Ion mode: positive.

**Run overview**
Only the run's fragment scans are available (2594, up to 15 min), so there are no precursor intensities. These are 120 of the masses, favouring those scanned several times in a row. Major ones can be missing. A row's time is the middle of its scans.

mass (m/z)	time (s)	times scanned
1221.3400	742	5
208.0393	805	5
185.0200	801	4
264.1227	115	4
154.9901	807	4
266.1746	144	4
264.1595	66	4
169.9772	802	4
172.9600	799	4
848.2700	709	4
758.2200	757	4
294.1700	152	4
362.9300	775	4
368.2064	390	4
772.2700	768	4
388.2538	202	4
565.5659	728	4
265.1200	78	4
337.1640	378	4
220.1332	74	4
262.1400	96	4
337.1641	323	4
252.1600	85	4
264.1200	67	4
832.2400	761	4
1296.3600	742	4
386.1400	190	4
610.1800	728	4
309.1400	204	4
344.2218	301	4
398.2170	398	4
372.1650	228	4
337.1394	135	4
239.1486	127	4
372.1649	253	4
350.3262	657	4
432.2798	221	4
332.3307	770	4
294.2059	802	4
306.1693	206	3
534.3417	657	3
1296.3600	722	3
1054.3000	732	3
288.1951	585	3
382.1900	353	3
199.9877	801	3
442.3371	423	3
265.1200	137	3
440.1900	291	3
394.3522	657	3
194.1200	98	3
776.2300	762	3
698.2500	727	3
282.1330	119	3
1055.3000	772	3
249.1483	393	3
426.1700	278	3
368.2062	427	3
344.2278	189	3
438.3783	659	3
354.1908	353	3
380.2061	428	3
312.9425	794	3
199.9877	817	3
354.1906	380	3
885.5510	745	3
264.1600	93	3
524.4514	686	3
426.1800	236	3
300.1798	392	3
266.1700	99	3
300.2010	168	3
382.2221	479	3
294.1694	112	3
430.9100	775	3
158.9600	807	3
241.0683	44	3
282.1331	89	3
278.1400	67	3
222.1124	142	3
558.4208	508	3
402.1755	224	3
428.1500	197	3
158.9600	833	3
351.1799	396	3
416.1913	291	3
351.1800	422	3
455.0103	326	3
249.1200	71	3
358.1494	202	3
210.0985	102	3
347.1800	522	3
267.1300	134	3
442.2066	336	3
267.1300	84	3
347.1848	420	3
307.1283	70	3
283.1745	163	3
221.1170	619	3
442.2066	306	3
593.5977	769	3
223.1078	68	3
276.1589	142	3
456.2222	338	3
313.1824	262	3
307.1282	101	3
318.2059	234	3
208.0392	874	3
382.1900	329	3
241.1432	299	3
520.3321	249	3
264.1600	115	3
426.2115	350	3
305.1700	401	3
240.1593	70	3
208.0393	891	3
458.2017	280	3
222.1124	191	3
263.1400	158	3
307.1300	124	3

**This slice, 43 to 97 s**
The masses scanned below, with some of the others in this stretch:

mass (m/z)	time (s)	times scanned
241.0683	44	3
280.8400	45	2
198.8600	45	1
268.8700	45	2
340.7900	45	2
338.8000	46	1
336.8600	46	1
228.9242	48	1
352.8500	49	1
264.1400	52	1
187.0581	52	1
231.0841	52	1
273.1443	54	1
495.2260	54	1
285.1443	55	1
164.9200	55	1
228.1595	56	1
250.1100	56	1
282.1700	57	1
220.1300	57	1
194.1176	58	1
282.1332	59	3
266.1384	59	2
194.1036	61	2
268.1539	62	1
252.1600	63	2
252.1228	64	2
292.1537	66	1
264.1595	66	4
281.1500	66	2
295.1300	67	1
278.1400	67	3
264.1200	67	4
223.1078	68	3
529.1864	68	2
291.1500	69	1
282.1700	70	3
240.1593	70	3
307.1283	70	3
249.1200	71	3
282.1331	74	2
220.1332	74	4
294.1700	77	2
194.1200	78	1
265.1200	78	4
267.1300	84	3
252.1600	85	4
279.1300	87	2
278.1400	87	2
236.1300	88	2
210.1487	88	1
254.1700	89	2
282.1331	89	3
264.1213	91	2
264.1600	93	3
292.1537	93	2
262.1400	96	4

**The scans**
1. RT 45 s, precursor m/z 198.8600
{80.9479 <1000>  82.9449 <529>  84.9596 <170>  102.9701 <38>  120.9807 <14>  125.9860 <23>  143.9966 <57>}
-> Reads as inorganic or metal-containing ion. Estimated probability 0.80.

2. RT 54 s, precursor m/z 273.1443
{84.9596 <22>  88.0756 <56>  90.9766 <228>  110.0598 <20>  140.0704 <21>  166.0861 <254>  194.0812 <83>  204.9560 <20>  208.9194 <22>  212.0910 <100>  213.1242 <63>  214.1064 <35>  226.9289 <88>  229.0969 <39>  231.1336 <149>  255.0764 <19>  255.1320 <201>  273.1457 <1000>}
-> Mass differences fit C2H2O to 231.1336, C2H4O2 to 213.1242. Fragments with one fitting formula: 166.0861 C9H12NO2+, 140.0704 C7H10NO2+, 110.0598 C6H8NO+, 88.0756 C4H10NO+. Formula: undetermined. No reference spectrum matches.

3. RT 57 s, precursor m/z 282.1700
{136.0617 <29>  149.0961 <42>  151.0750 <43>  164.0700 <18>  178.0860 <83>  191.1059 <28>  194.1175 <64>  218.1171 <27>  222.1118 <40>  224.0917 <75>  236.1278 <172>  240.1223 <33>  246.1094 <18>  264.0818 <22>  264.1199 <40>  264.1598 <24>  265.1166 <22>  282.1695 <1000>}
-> Ion formula C15H24NO4+; adduct and structure open. Estimated probability 1.00.
Peak assignments: 149.0961: C10H13O+ | 151.0750: C9H11O2+ | 164.0700: C9H10NO2+ | 178.0860: C10H12NO2+ | 191.1059: C12H15O2+ (loss of C3H9NO2) | 194.1175: C11H16NO2+ (loss of C4H8O2) | 218.1171: C13H16NO2+ | 222.1118: C12H16NO3+ (loss of C3H8O) | 224.0917: C11H14NO4+ (loss of C4H10) | 236.1278: C13H18NO3+ (loss of C2H6O) | 240.1223: C12H18NO4+ (loss of C3H6) | 264.1598: C15H22NO3+ (loss of H2O) | 282.1695: precursor

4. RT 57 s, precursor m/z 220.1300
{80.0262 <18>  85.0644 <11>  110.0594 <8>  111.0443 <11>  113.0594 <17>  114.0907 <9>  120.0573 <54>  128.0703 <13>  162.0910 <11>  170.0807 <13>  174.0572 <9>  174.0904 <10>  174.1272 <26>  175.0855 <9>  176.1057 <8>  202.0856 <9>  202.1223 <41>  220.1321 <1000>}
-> Ion formula C13H18NO2+; adduct and structure open. Estimated probability 0.91.
Peak assignments: 80.0262: C5H4O+• | 85.0644: C5H9O+ | 110.0594: C6H8NO+ | 111.0443: C6H7O2+ | 113.0594: C6H9O2+ | 114.0907: C6H12NO+ | 120.0573: C8H8O+• | 128.0703: C6H10NO2+ (loss of C7H8) | 162.0910: C10H12NO+ (loss of C3H6O) | 174.0904: C11H12NO+ (loss of C2H6O) | 174.1272: C12H16N+ (loss of CH2O2) | 176.1057: C11H14NO+ (loss of C2H4O) | 202.1223: C13H16NO+ (loss of H2O) | 220.1321: precursor

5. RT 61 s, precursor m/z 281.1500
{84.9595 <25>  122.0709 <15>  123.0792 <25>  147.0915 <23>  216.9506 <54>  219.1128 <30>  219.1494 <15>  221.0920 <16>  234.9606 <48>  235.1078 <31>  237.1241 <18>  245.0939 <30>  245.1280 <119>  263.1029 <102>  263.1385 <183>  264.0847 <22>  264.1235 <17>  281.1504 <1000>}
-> Ion formula C14H21N2O4+; adduct and structure open. Estimated probability 0.95.
Peak assignments: 123.0792: C8H11O+ | 147.0915: C9H11N2+ | 219.1128: C12H15N2O2+ (loss of C2H6O2) | 219.1494: C13H19N2O+ (loss of CH2O3) | 221.0920: C11H13N2O3+ (loss of C3H8O) | 235.1078: C12H15N2O3+ (loss of C2H6O) | 245.1280: C14H17N2O2+ (loss of 2 H2O) | 263.1385: C14H19N2O3+ (loss of H2O) | 264.1235: C14H18NO4+ (loss of NH3) | 281.1504: precursor

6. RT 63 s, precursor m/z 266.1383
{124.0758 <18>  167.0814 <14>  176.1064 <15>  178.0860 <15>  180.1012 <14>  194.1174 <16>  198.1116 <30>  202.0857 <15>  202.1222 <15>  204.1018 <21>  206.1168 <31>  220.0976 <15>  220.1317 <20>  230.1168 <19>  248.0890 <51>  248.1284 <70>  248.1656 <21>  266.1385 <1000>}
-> Ion formula C14H20NO4+; adduct and structure open. Estimated probability 0.99.
Peak assignments: 124.0758: C7H10NO+ | 176.1064: C11H14NO+ (loss of C3H6O3) | 178.0860: C10H12NO2+ (loss of C4H8O2) | 180.1012: C10H14NO2+ (loss of C4H6O2) | 194.1174: C11H16NO2+ (loss of C3H4O2) | 198.1116: C10H16NO3+ (loss of C4H4O) | 202.0857: C12H12NO2+ | 202.1222: C13H16NO+ (loss of CH2O2 + H2O) | 204.1018: C12H14NO2+ (loss of C2H6O2) | 206.1168: C12H16NO2+ (loss of C2H4O2) | 230.1168: C14H16NO2+ (loss of 2 H2O) | 248.1284: C14H18NO3+ (loss of H2O) | 266.1385: precursor

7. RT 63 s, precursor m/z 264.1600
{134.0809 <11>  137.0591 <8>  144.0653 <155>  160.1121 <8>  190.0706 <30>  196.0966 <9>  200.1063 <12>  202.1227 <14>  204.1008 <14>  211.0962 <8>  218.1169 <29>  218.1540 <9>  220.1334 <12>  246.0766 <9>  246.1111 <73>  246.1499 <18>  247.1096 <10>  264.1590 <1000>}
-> Ion formula C15H22NO3+; adduct and structure open. Estimated probability 0.94.
Peak assignments: 134.0809: C5H12NO3+ | 137.0591: C8H9O2+ | 144.0653: C6H10NO3+ | 160.1121: C11H14N+ | 196.0966: C10H14NO3+ (loss of C5H8) | 200.1063: C13H14NO+ | 202.1227: C13H16NO+ (loss of C2H6O2) | 204.1008: C12H14NO2+ (loss of C3H8O) | 218.1169: C13H16NO2+ (loss of C2H6O) | 218.1540: C14H20NO+ (loss of CH2O2) | 220.1334: C13H18NO2+ (loss of C2H4O) | 264.1590: precursor

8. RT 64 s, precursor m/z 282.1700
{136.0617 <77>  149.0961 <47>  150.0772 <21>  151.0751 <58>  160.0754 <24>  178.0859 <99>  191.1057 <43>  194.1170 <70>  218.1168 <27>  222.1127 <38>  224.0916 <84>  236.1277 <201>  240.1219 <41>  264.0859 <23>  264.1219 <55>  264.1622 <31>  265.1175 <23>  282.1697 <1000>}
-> Ion C15H24NO4+, likely [M+H]+ of C15H23NO4; structure open. Estimated probability 0.78.
Peak assignments: 149.0961: C10H13O+ | 151.0751: C9H11O2+ | 178.0859: C10H12NO2+ | 191.1057: C12H15O2+ (loss of C3H9NO2) | 194.1170: C11H16NO2+ (loss of C4H8O2) | 218.1168: C13H16NO2+ | 222.1127: C12H16NO3+ (loss of C3H8O) | 224.0916: C11H14NO4+ (loss of C4H10) | 236.1277: C13H18NO3+ (loss of C2H6O) | 240.1219: C12H18NO4+ (loss of C3H6) | 282.1697: precursor

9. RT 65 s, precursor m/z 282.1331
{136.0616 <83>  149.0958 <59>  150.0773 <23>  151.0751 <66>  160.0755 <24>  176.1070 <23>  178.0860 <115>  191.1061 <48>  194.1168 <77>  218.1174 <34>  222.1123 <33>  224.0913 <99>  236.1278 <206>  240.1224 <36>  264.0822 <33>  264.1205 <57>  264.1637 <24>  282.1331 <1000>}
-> Ion C14H20NO5+, likely [M+H]+ of C14H19NO5; structure open. Estimated probability 0.93.
Candidates for C14H19NO5 [M+H]+, with the chance of each: CC(=O)C=CC=C(C)C1CNC(C(=O)O)C1CC(=O)O (in silico) 22% | something else 78%
Peak assignments: 149.0958: C10H13O+ | 151.0751: C9H11O2+ | 160.0755: C10H10NO+ | 176.1070: C11H14NO+ | 178.0860: C10H12NO2+ | 191.1061: C12H15O2+ (loss of C2H5NO3) | 194.1168: C11H16NO2+ (loss of C3H4O3) | 218.1174: C13H16NO2+ (loss of CH2O2 + H2O) | 222.1123: C12H16NO3+ (loss of C2H4O2) | 224.0913: C11H14NO4+ (loss of C3H6O) | 236.1278: C13H18NO3+ (loss of CH2O2) | 240.1224: C12H18NO4+ (loss of C2H2O) | 282.1331: precursor

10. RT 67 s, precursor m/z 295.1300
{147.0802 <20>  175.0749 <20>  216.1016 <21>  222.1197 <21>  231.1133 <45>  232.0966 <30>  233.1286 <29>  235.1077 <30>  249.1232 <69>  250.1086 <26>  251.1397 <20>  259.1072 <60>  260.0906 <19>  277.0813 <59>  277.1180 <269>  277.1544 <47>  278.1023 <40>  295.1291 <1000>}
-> Ion formula C14H19N2O5+; adduct and structure open. Estimated probability 1.00.
Peak assignments: 147.0802: C10H11O+ | 175.0749: C11H11O2+ | 216.1016: C13H14NO2+ (loss of CH5NO3) | 231.1133: C13H15N2O2+ (loss of CH2O2 + H2O) | 232.0966: C13H14NO3+ (loss of CH5NO2) | 233.1286: C13H17N2O2+ (loss of CH2O3) | 235.1077: C12H15N2O3+ (loss of C2H4O2) | 249.1232: C13H17N2O3+ (loss of CH2O2) | 259.1072: C14H15N2O3+ (loss of 2 H2O) | 260.0906: C14H14NO4+ (loss of H2O + NH3) | 277.1180: C14H17N2O4+ (loss of H2O) | 278.1023: C14H16NO5+ (loss of NH3) | 295.1291: precursor

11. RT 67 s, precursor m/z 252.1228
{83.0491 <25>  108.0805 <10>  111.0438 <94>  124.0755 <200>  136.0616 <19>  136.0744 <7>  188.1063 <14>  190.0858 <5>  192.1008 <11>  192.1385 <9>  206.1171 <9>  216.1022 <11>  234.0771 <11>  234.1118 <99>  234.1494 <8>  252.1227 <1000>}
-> Ion formula C13H18NO4+; adduct and structure open. Estimated probability 1.00.
Peak assignments: 83.0491: C5H7O+ | 108.0805: C7H10N+ | 111.0438: C6H7O2+ | 124.0755: C7H10NO+ | 188.1063: C12H14NO+ (loss of CH2O2 + H2O) | 192.1008: C11H14NO2+ (loss of C2H4O2) | 206.1171: C12H16NO2+ (loss of CH2O2) | 216.1022: C13H14NO2+ (loss of 2 H2O) | 234.1118: C13H16NO3+ (loss of H2O) | 252.1227: precursor

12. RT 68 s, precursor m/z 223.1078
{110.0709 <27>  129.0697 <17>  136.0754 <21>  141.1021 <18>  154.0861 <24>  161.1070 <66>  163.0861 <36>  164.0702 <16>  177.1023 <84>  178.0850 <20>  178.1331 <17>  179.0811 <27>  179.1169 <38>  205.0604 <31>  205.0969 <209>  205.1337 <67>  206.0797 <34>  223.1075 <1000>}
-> Ion formula C11H15N2O3+; adduct and structure open. Estimated probability 0.99.
Peak assignments: 129.0697: C10H9+ (loss of CH6N2O3) | 136.0754: C8H10NO+ (loss of C3H5NO2) | 141.1021: C7H13N2O+ (loss of C4H2O2) | 154.0861: C8H12NO2+ (loss of C3H3NO) | 161.1070: C10H13N2+ (loss of CH2O3) | 163.0861: C9H11N2O+ (loss of C2H4O2) | 164.0702: C9H10NO2+ (loss of C2H5NO) | 177.1023: C10H13N2O+ (loss of CH2O2) | 178.0850: C10H12NO2+ (loss of CH3NO) | 179.0811: C9H11N2O2+ (loss of C2H4O) | 179.1169: C10H15N2O+ (loss of CO2) | 205.0969: C11H13N2O2+ (loss of H2O) | 223.1075: precursor

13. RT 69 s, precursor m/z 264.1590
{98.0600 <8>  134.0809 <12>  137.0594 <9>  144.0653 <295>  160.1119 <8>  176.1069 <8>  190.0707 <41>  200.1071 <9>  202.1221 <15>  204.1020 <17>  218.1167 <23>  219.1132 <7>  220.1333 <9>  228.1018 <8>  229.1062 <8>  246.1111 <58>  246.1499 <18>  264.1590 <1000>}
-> Ion formula C15H22NO3+; adduct and structure open. Estimated probability 0.94.
Peak assignments: 134.0809: C5H12NO3+ | 144.0653: C6H10NO3+ | 202.1221: C13H16NO+ (loss of C2H6O2) | 204.1020: C12H14NO2+ (loss of C3H8O) | 218.1167: C13H16NO2+ (loss of C2H6O) | 264.1590: precursor

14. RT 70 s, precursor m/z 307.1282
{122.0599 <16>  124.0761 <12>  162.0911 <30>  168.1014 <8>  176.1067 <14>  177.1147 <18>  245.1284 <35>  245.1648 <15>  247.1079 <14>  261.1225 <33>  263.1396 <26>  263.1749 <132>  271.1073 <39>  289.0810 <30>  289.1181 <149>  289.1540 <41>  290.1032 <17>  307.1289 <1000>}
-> Ion formula C15H19N2O5+; adduct and structure open. Estimated probability 1.00.
Peak assignments: 122.0599: C7H8NO+ | 124.0761: C7H10NO+ | 162.0911: C10H12NO+ | 168.1014: C9H14NO2+ | 176.1067: C11H14NO+ | 177.1147: C11H15NO+• | 245.1284: C14H17N2O2+ (loss of CH2O3) | 247.1079: C13H15N2O3+ (loss of C2H4O2) | 261.1225: C14H17N2O3+ (loss of CH2O2) | 263.1396: C14H19N2O3+ (loss of CO2) | 271.1073: C15H15N2O3+ (loss of 2 H2O) | 289.1181: C15H17N2O4+ (loss of H2O) | 307.1289: precursor

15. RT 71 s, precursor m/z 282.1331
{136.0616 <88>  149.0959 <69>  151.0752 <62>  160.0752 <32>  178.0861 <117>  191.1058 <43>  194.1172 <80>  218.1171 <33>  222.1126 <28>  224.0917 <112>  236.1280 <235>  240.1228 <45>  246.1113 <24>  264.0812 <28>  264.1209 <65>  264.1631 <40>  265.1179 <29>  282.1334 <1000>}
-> Ion C14H20NO5+, likely [M+H]+ of C14H19NO5; structure open. Estimated probability 0.93.
Candidates for C14H19NO5 [M+H]+, with the chance of each: CC(=O)C=CC=C(C)C1CNC(C(=O)O)C1CC(=O)O (in silico) 22% | something else 78%
Peak assignments: 149.0959: C10H13O+ | 151.0752: C9H11O2+ | 160.0752: C10H10NO+ | 178.0861: C10H12NO2+ | 191.1058: C12H15O2+ (loss of C2H5NO3) | 194.1172: C11H16NO2+ (loss of C3H4O3) | 218.1171: C13H16NO2+ (loss of CH2O2 + H2O) | 222.1126: C12H16NO3+ (loss of C2H4O2) | 224.0917: C11H14NO4+ (loss of C3H6O) | 236.1280: C13H18NO3+ (loss of CH2O2) | 240.1228: C12H18NO4+ (loss of C2H2O) | 246.1113: C14H16NO3+ (loss of 2 H2O) | 282.1334: precursor

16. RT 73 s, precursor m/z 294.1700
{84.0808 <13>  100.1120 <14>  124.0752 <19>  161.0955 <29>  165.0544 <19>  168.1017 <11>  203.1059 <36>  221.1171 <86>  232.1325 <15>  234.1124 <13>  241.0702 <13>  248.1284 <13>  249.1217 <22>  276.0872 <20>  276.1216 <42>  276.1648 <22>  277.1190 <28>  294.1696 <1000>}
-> Ion formula C16H24NO4+; adduct and structure open. Estimated probability 0.98.
Peak assignments: 84.0808: C5H10N+ | 100.1120: C6H14N+ | 124.0752: C7H10NO+ | 161.0955: C11H13O+ | 165.0544: C9H9O3+ | 168.1017: C9H14NO2+ | 203.1059: C13H15O2+ (loss of C3H9NO2) | 221.1171: C13H17O3+ (loss of C3H7NO) | 232.1325: C14H18NO2+ (loss of C2H6O2) | 234.1124: C13H16NO3+ (loss of C3H8O) | 248.1284: C14H18NO3+ (loss of C2H6O) | 294.1696: precursor

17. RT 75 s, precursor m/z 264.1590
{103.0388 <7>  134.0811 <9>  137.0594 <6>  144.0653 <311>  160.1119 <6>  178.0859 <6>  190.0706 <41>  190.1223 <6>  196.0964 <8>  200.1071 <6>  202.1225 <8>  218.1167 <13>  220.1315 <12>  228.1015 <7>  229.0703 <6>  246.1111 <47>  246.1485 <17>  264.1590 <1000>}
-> Ion formula C15H22NO3+; adduct and structure open. Estimated probability 0.94.
Peak assignments: 144.0653: C6H10NO3+ | 218.1167: C13H16NO2+ (loss of C2H6O) | 246.1485: C15H20NO2+ (loss of H2O) | 264.1590: precursor

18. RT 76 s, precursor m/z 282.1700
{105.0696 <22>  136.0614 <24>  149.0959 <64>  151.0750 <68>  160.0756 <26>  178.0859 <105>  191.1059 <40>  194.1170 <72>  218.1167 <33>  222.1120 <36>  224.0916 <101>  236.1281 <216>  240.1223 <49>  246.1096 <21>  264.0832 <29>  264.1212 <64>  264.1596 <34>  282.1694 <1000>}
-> Ion formula C15H24NO4+; adduct and structure open. Estimated probability 1.00.
Peak assignments: 105.0696: C8H9+ | 149.0959: C10H13O+ | 151.0750: C9H11O2+ | 178.0859: C10H12NO2+ | 191.1059: C12H15O2+ (loss of C3H9NO2) | 194.1170: C11H16NO2+ (loss of C4H8O2) | 218.1167: C13H16NO2+ | 222.1120: C12H16NO3+ (loss of C3H8O) | 224.0916: C11H14NO4+ (loss of C4H10) | 236.1281: C13H18NO3+ (loss of C2H6O) | 240.1223: C12H18NO4+ (loss of C3H6) | 264.1596: C15H22NO3+ (loss of H2O) | 282.1694: precursor

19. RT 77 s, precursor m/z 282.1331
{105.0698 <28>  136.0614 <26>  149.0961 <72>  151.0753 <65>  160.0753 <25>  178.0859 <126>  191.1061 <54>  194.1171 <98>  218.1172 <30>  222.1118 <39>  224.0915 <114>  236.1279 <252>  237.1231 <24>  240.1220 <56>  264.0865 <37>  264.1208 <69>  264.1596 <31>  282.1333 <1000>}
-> Ion C14H20NO5+, likely [M+H]+ of C14H19NO5; structure open. Estimated probability 0.94.
Candidates for C14H19NO5 [M+H]+, with the chance of each: CC(=O)C=CC=C(C)C1CNC(C(=O)O)C1CC(=O)O (in silico) 22% | something else 78%
Peak assignments: 105.0698: C8H9+ | 149.0961: C10H13O+ | 151.0753: C9H11O2+ | 160.0753: C10H10NO+ | 178.0859: C10H12NO2+ | 191.1061: C12H15O2+ (loss of C2H5NO3) | 194.1171: C11H16NO2+ (loss of C3H4O3) | 218.1172: C13H16NO2+ (loss of CH2O2 + H2O) | 222.1118: C12H16NO3+ (loss of C2H4O2) | 224.0915: C11H14NO4+ (loss of C3H6O) | 236.1279: C13H18NO3+ (loss of CH2O2) | 240.1220: C12H18NO4+ (loss of C2H2O) | 282.1333: precursor

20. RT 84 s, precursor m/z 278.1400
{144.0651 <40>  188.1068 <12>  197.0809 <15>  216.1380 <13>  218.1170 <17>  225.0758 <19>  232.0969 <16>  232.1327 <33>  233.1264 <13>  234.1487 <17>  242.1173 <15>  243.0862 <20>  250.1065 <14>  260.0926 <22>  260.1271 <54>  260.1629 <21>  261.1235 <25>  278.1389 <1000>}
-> Best ion formula, uncertain: C15H20NO4+. Estimated probability 0.79.
Peak assignments: 144.0651: C6H10NO3+ | 188.1068: C12H14NO+ (loss of C3H6O3) | 197.0809: C10H13O4+ (loss of C5H7N) | 216.1380: C14H18NO+ (loss of CH2O3) | 218.1170: C13H16NO2+ (loss of C2H4O2) | 232.0969: C13H14NO3+ (loss of C2H6O) | 232.1327: C14H18NO2+ (loss of CH2O2) | 234.1487: C14H20NO2+ (loss of CO2) | 242.1173: C15H16NO2+ (loss of 2 H2O) | 250.1065: C13H16NO4+ (loss of C2H4) | 260.1271: C15H18NO3+ (loss of H2O) | 278.1389: precursor

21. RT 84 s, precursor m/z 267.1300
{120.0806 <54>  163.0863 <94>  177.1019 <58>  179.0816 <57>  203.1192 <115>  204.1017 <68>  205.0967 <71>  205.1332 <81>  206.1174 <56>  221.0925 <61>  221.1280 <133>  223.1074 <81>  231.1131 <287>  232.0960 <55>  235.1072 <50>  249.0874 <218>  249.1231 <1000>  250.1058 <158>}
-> Reads as calcium adduct ion (CaC10H27O3S+). Estimated probability 0.51.

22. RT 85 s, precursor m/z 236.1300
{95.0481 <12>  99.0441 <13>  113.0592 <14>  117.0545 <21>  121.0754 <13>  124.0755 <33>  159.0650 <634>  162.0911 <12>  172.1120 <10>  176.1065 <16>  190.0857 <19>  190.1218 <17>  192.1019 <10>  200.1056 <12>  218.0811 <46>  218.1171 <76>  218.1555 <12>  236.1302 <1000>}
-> Formula: undetermined. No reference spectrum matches.

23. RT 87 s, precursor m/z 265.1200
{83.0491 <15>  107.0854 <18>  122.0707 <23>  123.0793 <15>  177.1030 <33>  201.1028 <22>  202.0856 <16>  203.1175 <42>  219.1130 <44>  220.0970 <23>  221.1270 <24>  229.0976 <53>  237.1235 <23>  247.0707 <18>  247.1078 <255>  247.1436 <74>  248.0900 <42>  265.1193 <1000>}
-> Mass differences fit 2 H2O to 229.0976. Fragments with one fitting formula: 122.0707 C6H8N3+, 107.0854 C8H11+, 83.0491 C5H7O+. Formula: undetermined. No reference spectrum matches.

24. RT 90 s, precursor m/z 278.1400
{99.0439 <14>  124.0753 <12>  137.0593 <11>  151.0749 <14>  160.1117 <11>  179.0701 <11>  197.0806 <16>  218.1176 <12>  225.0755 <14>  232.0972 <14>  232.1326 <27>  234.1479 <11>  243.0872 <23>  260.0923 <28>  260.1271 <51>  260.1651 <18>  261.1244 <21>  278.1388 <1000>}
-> Reads as calcium adduct ion (CaC12H25NO2Na+). Estimated probability 0.52.

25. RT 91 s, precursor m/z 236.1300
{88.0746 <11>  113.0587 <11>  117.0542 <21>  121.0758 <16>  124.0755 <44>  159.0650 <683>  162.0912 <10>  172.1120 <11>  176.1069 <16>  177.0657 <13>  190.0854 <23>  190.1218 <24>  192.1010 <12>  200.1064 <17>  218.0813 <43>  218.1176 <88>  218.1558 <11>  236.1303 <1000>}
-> Formula: undetermined. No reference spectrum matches.

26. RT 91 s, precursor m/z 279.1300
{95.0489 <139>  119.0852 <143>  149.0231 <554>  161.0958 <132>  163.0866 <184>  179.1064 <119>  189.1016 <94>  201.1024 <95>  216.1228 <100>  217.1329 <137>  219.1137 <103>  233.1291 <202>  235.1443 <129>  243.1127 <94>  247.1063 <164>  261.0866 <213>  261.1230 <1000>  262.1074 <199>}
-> Fragments with one fitting formula: 119.0852 C9H11+, 95.0489 C6H7O+. Formula: undetermined. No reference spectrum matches.

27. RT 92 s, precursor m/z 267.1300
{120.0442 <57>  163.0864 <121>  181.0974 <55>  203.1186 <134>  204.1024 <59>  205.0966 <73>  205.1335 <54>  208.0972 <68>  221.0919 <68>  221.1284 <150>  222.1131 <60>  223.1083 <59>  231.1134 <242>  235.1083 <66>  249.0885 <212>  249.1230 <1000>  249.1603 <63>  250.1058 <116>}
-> Reads as calcium adduct ion (CaC10H27O3S+). Estimated probability 0.51.

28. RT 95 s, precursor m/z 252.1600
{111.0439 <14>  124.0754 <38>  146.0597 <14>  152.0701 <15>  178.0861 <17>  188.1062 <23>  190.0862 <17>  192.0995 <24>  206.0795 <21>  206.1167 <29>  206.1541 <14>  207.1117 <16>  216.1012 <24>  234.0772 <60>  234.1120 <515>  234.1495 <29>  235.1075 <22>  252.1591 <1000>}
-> Best ion formula, uncertain: C14H22NO3+.

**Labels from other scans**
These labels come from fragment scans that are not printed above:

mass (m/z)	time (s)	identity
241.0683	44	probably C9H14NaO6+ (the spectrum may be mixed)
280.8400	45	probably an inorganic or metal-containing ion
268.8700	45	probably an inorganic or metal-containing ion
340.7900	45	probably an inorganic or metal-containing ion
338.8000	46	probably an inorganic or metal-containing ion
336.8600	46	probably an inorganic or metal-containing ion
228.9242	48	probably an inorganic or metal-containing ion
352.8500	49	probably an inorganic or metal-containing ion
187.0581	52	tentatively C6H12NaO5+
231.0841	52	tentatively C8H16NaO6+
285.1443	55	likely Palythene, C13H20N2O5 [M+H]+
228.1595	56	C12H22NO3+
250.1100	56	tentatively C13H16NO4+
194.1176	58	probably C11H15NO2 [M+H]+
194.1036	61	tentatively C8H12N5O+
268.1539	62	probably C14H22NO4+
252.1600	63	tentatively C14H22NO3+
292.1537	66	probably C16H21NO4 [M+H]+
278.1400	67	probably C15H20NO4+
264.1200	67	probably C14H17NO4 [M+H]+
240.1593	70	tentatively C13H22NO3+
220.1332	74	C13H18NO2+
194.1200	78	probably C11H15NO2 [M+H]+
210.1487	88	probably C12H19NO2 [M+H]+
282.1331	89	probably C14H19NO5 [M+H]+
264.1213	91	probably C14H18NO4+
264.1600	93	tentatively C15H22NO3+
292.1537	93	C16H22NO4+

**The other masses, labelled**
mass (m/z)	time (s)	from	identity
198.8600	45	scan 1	probably an inorganic or metal-containing ion
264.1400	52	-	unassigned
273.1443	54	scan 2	unassigned
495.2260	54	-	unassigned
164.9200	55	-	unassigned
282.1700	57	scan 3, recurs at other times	C15H24NO4+ (perhaps background, or a peak's tail)
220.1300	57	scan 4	C13H18NO2+
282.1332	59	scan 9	probably C14H19NO5 [M+H]+
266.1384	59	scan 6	C14H20NO4+
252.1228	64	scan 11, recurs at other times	C13H18NO4+ (perhaps background, or a peak's tail)
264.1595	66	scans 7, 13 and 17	C15H22NO3+
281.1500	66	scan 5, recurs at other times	C14H21N2O4+ (perhaps background, or a peak's tail)
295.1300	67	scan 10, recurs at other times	C14H19N2O5+ (perhaps background, or a peak's tail)
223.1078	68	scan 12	C11H15N2O3+
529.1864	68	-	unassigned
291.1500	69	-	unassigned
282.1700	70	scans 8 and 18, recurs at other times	probably C15H23NO4 [M+H]+ (perhaps background, or a peak's tail)
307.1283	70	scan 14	C15H19N2O5+
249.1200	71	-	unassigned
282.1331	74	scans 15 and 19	probably C14H19NO5 [M+H]+
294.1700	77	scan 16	C16H24NO4+
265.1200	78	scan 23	unassigned
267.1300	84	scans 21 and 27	probably a calcium adduct ion
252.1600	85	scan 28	tentatively C14H22NO3+
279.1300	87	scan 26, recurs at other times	unassigned (perhaps background, or a peak's tail)
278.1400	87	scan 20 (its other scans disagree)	tentatively C15H20NO4+
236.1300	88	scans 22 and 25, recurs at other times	unassigned (perhaps background, or a peak's tail)
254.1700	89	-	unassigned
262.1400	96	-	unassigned